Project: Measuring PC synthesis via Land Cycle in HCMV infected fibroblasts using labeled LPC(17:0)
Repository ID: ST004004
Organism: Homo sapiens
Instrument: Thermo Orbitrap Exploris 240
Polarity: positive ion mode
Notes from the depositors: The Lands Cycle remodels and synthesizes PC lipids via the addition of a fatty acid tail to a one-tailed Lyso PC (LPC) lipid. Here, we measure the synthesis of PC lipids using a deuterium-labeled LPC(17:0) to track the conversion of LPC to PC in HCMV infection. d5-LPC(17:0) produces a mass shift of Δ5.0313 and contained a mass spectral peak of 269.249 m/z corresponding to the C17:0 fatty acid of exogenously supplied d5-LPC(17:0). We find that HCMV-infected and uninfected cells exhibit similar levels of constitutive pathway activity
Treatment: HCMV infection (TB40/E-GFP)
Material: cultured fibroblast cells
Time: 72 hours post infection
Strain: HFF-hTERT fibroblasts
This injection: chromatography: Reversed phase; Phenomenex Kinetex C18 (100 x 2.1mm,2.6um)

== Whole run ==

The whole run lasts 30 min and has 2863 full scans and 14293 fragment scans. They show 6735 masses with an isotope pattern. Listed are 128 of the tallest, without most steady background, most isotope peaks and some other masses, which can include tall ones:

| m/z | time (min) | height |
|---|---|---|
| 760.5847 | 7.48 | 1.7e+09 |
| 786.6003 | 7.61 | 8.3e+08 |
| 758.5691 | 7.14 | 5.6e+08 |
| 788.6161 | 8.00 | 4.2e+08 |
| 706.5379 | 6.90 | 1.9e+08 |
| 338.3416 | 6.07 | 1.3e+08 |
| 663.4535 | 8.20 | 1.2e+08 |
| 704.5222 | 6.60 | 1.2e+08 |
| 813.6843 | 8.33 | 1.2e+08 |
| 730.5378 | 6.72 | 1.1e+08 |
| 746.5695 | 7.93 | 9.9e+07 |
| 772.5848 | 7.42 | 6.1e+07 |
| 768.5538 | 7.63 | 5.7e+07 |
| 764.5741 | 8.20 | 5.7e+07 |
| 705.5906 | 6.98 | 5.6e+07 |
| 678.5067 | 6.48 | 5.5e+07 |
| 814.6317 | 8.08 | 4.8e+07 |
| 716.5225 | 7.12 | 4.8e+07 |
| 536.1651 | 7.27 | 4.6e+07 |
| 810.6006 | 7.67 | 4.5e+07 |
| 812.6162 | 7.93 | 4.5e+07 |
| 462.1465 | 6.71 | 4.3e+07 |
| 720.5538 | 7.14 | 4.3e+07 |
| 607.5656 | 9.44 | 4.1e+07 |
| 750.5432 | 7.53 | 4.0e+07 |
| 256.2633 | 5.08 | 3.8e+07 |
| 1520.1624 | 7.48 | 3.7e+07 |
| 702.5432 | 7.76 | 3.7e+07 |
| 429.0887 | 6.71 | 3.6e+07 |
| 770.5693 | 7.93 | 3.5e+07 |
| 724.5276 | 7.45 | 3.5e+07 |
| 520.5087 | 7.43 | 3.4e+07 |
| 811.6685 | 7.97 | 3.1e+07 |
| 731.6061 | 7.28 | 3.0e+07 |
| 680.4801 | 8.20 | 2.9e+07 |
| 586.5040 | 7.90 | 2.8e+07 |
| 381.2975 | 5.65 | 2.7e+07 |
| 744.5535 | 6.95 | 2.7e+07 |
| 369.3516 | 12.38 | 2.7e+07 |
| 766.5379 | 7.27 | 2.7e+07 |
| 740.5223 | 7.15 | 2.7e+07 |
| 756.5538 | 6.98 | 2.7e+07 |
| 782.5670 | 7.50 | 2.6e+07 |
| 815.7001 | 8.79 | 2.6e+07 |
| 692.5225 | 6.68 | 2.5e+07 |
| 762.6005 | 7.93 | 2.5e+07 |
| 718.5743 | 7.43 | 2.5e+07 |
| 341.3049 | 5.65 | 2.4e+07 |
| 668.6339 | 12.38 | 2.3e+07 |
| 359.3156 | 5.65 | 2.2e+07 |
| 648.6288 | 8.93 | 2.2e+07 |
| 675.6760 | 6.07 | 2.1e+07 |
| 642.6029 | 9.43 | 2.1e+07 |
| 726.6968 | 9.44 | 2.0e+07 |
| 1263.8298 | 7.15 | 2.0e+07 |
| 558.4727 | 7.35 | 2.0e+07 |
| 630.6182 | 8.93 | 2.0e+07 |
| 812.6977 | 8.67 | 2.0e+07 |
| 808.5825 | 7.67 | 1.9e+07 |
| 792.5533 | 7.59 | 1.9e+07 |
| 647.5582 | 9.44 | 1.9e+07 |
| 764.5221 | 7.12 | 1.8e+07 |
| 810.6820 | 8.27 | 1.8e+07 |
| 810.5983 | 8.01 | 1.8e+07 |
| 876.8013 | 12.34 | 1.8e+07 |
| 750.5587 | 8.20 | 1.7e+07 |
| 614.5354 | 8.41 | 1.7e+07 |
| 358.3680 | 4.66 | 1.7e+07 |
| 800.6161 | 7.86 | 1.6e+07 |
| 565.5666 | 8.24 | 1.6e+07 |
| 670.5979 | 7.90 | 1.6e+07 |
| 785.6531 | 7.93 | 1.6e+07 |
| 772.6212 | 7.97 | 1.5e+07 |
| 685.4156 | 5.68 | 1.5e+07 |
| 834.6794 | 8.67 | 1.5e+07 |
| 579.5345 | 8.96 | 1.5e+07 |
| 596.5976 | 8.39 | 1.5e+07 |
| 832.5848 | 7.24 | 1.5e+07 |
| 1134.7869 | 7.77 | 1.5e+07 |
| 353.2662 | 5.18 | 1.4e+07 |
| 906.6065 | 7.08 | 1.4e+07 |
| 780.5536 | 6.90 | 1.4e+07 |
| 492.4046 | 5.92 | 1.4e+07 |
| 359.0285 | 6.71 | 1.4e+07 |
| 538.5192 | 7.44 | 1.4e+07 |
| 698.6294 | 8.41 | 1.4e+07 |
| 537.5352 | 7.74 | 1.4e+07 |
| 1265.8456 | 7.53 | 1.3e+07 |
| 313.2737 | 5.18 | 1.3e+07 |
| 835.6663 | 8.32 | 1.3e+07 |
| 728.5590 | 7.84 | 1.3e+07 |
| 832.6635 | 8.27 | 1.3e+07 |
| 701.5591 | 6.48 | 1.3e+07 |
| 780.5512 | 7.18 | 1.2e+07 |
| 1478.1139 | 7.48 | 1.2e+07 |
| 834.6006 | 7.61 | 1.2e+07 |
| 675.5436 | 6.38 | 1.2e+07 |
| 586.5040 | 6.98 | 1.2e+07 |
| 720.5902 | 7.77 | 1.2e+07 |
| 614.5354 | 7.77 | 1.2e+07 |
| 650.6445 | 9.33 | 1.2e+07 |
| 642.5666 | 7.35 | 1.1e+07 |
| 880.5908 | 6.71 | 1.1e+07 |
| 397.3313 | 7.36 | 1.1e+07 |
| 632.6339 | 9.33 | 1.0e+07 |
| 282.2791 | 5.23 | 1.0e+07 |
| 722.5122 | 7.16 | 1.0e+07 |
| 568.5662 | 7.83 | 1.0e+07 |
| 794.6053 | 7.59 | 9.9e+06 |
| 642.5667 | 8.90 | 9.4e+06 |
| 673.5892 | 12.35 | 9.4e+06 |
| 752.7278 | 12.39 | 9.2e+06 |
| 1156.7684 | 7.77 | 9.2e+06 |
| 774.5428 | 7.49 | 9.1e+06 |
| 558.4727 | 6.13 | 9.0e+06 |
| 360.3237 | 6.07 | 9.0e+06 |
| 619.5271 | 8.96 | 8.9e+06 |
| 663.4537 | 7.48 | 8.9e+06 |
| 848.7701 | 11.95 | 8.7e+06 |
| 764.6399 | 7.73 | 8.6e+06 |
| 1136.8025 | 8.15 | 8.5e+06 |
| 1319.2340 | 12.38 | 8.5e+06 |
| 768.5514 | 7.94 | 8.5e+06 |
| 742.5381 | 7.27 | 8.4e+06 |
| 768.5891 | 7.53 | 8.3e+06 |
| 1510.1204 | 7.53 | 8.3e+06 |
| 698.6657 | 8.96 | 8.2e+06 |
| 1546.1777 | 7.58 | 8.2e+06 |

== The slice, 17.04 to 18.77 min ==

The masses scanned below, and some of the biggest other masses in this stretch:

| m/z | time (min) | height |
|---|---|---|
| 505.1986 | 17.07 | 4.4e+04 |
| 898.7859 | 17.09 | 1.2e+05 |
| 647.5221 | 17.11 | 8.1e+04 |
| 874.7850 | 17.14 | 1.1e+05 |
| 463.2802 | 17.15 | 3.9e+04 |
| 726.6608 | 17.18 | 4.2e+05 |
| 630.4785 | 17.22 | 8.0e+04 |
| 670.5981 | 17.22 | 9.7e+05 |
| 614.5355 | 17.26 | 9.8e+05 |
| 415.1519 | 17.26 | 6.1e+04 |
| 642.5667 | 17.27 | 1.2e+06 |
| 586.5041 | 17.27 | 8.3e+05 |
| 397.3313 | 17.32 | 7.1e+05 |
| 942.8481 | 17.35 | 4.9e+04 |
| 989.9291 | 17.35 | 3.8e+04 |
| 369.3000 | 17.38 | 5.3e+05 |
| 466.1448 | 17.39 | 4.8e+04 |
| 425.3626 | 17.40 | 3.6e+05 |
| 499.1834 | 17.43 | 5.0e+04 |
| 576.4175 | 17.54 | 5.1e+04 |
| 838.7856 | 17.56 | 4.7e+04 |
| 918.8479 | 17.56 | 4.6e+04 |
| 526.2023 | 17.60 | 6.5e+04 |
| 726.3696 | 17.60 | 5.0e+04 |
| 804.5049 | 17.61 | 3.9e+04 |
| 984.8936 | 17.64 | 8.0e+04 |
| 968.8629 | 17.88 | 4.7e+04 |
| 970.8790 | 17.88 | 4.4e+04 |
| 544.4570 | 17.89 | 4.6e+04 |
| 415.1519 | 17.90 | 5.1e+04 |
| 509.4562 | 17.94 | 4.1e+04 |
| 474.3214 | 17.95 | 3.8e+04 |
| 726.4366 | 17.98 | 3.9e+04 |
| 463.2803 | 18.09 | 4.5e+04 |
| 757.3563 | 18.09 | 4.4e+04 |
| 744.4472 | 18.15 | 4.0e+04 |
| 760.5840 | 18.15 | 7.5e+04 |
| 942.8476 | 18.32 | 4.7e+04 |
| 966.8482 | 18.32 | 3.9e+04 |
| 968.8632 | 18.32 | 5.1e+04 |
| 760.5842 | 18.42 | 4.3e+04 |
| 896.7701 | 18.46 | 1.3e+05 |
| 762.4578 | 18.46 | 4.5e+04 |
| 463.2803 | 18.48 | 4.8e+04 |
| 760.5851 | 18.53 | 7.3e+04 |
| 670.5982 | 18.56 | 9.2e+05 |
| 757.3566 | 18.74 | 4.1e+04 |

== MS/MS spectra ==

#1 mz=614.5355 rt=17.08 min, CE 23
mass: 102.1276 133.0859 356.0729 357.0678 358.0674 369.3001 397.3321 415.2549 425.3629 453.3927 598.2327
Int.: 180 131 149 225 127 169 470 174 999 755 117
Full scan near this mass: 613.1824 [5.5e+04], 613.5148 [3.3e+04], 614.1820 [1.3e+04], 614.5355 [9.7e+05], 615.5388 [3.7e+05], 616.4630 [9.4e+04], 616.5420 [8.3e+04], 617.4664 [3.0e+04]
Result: Composition C36H72NO6+; not identified further. Estimated probability 1.00.
Peak assignments:
  m/z 369.3001 C22H41O4+
  m/z 397.3321 C24H45O4+
  m/z 425.3629 C26H49O4+ (loss of C10H23NO2)
  m/z 453.3927 C28H53O4+ (loss of C8H19NO2)

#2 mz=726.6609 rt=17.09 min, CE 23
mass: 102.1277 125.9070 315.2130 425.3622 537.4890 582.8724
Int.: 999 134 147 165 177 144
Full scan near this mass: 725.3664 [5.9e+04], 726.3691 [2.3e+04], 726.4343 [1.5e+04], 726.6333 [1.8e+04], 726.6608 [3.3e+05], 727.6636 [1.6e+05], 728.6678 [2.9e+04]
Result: Composition C44H88NO6+; not identified further. Estimated probability 0.99. Class: Glycerolipids.
Peak assignments:
  m/z 425.3622 C26H49O4+
  m/z 537.4890 C34H65O4+ (loss of C10H23NO2)

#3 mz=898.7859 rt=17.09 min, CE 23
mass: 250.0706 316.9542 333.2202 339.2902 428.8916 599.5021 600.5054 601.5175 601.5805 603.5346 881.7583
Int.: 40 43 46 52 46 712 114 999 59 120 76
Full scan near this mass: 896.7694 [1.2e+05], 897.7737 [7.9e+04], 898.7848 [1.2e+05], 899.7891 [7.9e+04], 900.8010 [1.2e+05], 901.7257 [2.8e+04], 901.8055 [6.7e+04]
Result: Level 3: TG 54:5 | C57H100O6 | [M+NH4]+.
Peak assignments:
  m/z 250.0706 C12H12NO5+
  m/z 333.2202 C24H29O+
  m/z 339.2902 C21H39O3+
  m/z 599.5021 C39H67O4+
  m/z 601.5175 C39H69O4+
  m/z 603.5346 C39H71O4+
  m/z 881.7583 C57H101O6+ (loss of NH3)

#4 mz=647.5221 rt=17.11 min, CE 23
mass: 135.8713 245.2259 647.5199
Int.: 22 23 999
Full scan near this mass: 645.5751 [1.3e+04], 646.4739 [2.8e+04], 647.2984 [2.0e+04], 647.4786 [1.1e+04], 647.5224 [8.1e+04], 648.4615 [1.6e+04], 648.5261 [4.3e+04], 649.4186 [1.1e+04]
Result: Best ion formula, uncertain: C38H72NaO6+.
Peak assignments:
  m/z 245.2259 C18H29+
  m/z 647.5199 C38H72NaO6+ (precursor)

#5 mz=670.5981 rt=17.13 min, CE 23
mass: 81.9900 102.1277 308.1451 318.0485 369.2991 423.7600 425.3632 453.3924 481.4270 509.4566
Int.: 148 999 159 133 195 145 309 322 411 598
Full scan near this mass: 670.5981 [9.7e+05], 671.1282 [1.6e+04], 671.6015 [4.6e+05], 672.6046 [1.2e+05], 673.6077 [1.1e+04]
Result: Composition C40H80NO6+; not identified further. Estimated probability 0.99. Class: Glycerolipids.
Peak assignments:
  m/z 369.2991 C22H41O4+
  m/z 425.3632 C26H49O4+
  m/z 453.3924 C28H53O4+
  m/z 509.4566 C32H61O4+ (loss of C8H19NO2)

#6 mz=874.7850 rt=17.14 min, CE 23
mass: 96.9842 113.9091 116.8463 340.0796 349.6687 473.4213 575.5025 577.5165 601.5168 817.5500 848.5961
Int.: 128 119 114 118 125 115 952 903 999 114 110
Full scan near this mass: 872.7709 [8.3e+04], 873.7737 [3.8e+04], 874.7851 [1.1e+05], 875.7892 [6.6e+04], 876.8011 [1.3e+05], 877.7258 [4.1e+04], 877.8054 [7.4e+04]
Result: [M+NH4]+ of TG 52:3, C55H100O6 (rule-based lipid annotation).
Peak assignments:
  m/z 473.4213 C31H55NO2+•
  m/z 575.5025 C37H67O4+

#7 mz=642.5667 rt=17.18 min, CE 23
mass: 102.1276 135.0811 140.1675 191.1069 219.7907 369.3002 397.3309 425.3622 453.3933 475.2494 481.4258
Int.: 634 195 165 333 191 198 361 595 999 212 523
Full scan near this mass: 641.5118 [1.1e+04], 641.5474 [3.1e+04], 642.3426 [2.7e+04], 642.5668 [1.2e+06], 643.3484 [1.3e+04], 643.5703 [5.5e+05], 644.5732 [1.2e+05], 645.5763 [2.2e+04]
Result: Composition C38H76NO6+; not identified further. Estimated probability 1.00.
Peak assignments:
  m/z 135.0811 C9H11O+
  m/z 191.1069 C12H15O2+
  m/z 369.3002 C22H41O4+
  m/z 397.3309 C24H45O4+
  m/z 425.3622 C26H49O4+
  m/z 453.3933 C28H53O4+ (loss of C10H23NO2)
  m/z 481.4258 C30H57O4+ (loss of C8H19NO2)

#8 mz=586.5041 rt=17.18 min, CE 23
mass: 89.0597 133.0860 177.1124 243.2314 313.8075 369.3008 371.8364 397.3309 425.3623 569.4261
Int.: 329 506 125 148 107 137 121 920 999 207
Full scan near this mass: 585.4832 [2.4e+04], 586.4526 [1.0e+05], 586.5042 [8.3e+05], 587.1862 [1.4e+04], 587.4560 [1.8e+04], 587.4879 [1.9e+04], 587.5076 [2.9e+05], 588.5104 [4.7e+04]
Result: Best ion formula, uncertain: C34H68NO6+.
Peak assignments:
  m/z 243.2314 C15H31O2+
  m/z 369.3008 C22H41O4+
  m/z 397.3309 C24H45O4+ (loss of C10H23NO2)
  m/z 425.3623 C26H49O4+ (loss of C8H19NO2)

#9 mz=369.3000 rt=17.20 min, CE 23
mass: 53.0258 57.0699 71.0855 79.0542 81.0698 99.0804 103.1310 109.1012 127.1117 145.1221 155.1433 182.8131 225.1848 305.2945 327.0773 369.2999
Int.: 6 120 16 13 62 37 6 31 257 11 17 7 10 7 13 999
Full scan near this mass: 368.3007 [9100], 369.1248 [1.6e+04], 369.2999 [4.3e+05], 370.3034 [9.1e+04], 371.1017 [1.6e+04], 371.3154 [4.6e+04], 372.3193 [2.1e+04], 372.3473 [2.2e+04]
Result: Composition C22H41O4+; not identified further. May be an in-source fragment. Estimated probability 1.00.
Peak assignments:
  m/z 57.0699 C4H9+
  m/z 71.0855 C5H11+
  m/z 79.0542 C6H7+
  m/z 81.0698 C6H9+
  m/z 99.0804 C6H11O+
  m/z 109.1012 C8H13+
  m/z 127.1117 C8H15O+
  m/z 145.1221 C8H17O2+
  m/z 155.1433 C10H19O+
  m/z 369.2999 C22H41O4+ (precursor)

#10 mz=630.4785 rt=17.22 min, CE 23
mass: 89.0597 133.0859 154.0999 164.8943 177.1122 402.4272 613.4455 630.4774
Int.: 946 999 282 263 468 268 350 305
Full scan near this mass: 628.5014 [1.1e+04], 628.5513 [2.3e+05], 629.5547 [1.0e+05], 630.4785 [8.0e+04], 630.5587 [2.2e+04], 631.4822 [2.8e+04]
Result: C31H68NO11+; most likely C31H64O11 as [M+NH4]+. No structure assigned. Estimated probability 0.70.
Ranked candidates for C31H64O11 [M+NH4]+:
  CCCCCCCCCCCOCCOCCOCCOCCOCCOCCOCCOCCOCCOCCO: 0.46
  not listed: 0.54
Peak assignments:
  m/z 89.0597 C4H9O2+
  m/z 133.0859 C6H13O3+
  m/z 177.1122 C8H17O4+
  m/z 630.4774 C31H68NO11+ (precursor)

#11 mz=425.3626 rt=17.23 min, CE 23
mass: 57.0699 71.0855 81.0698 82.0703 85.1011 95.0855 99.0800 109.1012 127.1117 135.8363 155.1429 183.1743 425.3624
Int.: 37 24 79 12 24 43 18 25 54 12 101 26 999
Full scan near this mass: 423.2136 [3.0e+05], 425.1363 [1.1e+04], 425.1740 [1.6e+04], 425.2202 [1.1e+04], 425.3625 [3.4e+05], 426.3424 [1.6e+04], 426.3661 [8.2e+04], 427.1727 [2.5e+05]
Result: Composition C26H49O4+; not identified further. May be an in-source fragment. Estimated probability 1.00.
Peak assignments:
  m/z 57.0699 C4H9+
  m/z 71.0855 C5H11+
  m/z 81.0698 C6H9+
  m/z 85.1011 C6H13+
  m/z 95.0855 C7H11+
  m/z 99.0800 C6H11O+
  m/z 109.1012 C8H13+
  m/z 127.1117 C8H15O+
  m/z 155.1429 C10H19O+
  m/z 183.1743 C12H23O+
  m/z 425.3624 C26H49O4+ (precursor)

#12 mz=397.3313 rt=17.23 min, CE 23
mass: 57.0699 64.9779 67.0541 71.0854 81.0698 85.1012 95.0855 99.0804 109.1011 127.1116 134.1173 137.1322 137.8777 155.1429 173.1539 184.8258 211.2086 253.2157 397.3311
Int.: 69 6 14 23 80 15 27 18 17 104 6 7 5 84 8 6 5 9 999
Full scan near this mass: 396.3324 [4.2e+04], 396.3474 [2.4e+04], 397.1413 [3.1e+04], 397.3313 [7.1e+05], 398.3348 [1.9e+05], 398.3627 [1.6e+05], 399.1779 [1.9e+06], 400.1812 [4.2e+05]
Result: Composition C24H45O4+; not identified further. May be an in-source fragment. Estimated probability 0.99.
Peak assignments:
  m/z 57.0699 C4H9+
  m/z 67.0541 C5H7+
  m/z 71.0854 C5H11+
  m/z 81.0698 C6H9+
  m/z 85.1012 C6H13+
  m/z 95.0855 C7H11+
  m/z 99.0804 C6H11O+
  m/z 109.1011 C8H13+
  m/z 127.1116 C8H15O+
  m/z 137.1322 C10H17+
  m/z 155.1429 C10H19O+
  m/z 173.1539 C10H21O2+
  m/z 253.2157 C16H29O2+ (loss of C8H16O2)
  m/z 397.3311 C24H45O4+ (precursor)

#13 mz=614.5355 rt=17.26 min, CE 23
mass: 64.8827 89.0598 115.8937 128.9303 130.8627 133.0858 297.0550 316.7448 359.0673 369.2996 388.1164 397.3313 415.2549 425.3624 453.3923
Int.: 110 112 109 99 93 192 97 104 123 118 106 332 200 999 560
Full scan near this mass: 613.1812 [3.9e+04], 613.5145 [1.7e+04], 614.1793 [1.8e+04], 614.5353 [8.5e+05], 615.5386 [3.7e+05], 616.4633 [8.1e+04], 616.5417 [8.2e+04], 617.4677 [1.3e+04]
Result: C36H72NO6+; most likely C36H68O6 as [M+NH4]+. No structure assigned. Estimated probability 0.96.
Peak assignments:
  m/z 369.2996 C22H41O4+
  m/z 397.3313 C24H45O4+
  m/z 425.3624 C26H49O4+ (loss of C10H23NO2)
  m/z 453.3923 C28H53O4+ (loss of C8H19NO2)

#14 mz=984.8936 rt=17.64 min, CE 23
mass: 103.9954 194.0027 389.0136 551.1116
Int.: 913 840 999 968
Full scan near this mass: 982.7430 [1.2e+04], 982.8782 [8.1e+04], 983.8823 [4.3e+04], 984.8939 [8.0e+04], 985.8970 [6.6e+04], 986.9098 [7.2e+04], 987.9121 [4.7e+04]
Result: Best ion formula, uncertain: C63H118NO6+. This scan alone may not settle the call. Much of the strong signal is not assigned to this ion.

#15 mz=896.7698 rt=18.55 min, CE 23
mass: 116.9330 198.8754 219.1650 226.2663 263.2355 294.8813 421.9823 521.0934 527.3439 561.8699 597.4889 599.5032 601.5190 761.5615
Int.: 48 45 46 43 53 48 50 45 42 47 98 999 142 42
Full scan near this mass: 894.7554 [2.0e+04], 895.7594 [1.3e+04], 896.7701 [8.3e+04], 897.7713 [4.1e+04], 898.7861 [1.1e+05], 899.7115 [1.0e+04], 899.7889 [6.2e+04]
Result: Composition C55H103NNaO6+; not identified further. Another ion of the same compound would help confirm this. Estimated probability 0.92.
Peak assignments:
  m/z 599.5032 C39H67O4+
  m/z 601.5190 C39H69O4+

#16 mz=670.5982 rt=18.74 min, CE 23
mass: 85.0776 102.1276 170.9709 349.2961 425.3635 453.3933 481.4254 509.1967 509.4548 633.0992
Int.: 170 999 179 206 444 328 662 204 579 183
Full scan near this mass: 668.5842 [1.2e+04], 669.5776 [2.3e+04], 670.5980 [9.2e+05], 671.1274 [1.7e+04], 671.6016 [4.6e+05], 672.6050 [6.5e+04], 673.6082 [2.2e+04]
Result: Composition C40H80NO6+; not identified further. Estimated probability 0.99.
Peak assignments:
  m/z 425.3635 C26H49O4+
  m/z 453.3933 C28H53O4+
  m/z 481.4254 C30H57O4+ (loss of C10H23NO2)
  m/z 509.4548 C32H61O4+ (loss of C8H19NO2)

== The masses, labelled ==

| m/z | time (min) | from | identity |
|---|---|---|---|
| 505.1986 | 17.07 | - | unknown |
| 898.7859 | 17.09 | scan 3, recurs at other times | TG 54:5, C57H100O6 [M+NH4]+ (perhaps background, or a peak's tail) |
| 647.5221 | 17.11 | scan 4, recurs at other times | tentatively C38H72NaO6+ (perhaps background, or a peak's tail) |
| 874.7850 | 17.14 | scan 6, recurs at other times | TG 52:3, C55H100O6 [M+NH4]+ (perhaps background, or a peak's tail) |
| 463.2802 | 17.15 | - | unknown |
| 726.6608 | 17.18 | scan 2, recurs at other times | C44H88NO6+ (perhaps background, or a peak's tail) |
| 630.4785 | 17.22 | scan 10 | probably C31H64O11 [M+NH4]+ |
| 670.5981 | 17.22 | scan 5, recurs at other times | C40H80NO6+ (perhaps background, or a peak's tail) |
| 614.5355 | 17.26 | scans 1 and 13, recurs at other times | probably C36H68O6 [M+NH4]+ (perhaps background, or a peak's tail) |
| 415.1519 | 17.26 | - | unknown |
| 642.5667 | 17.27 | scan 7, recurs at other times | C38H76NO6+ (perhaps background, or a peak's tail) |
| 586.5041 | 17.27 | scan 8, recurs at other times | tentatively C34H68NO6+ (perhaps background, or a peak's tail) |
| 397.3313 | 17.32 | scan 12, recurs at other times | C24H45O4+ (perhaps background, or a peak's tail) |
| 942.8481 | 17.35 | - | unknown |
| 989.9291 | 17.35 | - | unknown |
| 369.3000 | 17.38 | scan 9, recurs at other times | C22H41O4+ (perhaps background, or a peak's tail) |
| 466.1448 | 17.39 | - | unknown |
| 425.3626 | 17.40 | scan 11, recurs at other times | C26H49O4+ (perhaps background, or a peak's tail) |
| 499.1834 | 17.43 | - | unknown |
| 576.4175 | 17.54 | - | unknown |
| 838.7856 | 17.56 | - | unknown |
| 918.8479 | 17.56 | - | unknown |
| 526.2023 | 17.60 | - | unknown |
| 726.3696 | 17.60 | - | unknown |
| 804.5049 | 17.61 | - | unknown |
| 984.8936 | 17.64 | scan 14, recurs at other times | tentatively C63H118NO6+ (the spectrum may be mixed) (perhaps background, or a peak's tail) |
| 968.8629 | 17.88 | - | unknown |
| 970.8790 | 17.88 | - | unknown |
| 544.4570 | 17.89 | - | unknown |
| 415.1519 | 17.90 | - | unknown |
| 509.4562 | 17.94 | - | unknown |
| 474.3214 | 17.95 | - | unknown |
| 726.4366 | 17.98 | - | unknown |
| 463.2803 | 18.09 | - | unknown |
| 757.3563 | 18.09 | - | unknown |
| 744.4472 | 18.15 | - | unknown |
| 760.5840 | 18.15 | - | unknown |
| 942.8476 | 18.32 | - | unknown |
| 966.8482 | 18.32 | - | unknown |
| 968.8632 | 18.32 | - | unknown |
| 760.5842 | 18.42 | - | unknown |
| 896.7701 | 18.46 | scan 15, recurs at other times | probably C55H103NNaO6+ (perhaps background, or a peak's tail) |
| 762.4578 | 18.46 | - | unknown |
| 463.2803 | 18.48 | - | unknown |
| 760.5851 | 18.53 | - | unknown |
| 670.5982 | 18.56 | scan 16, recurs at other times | C40H80NO6+ (perhaps background, or a peak's tail) |
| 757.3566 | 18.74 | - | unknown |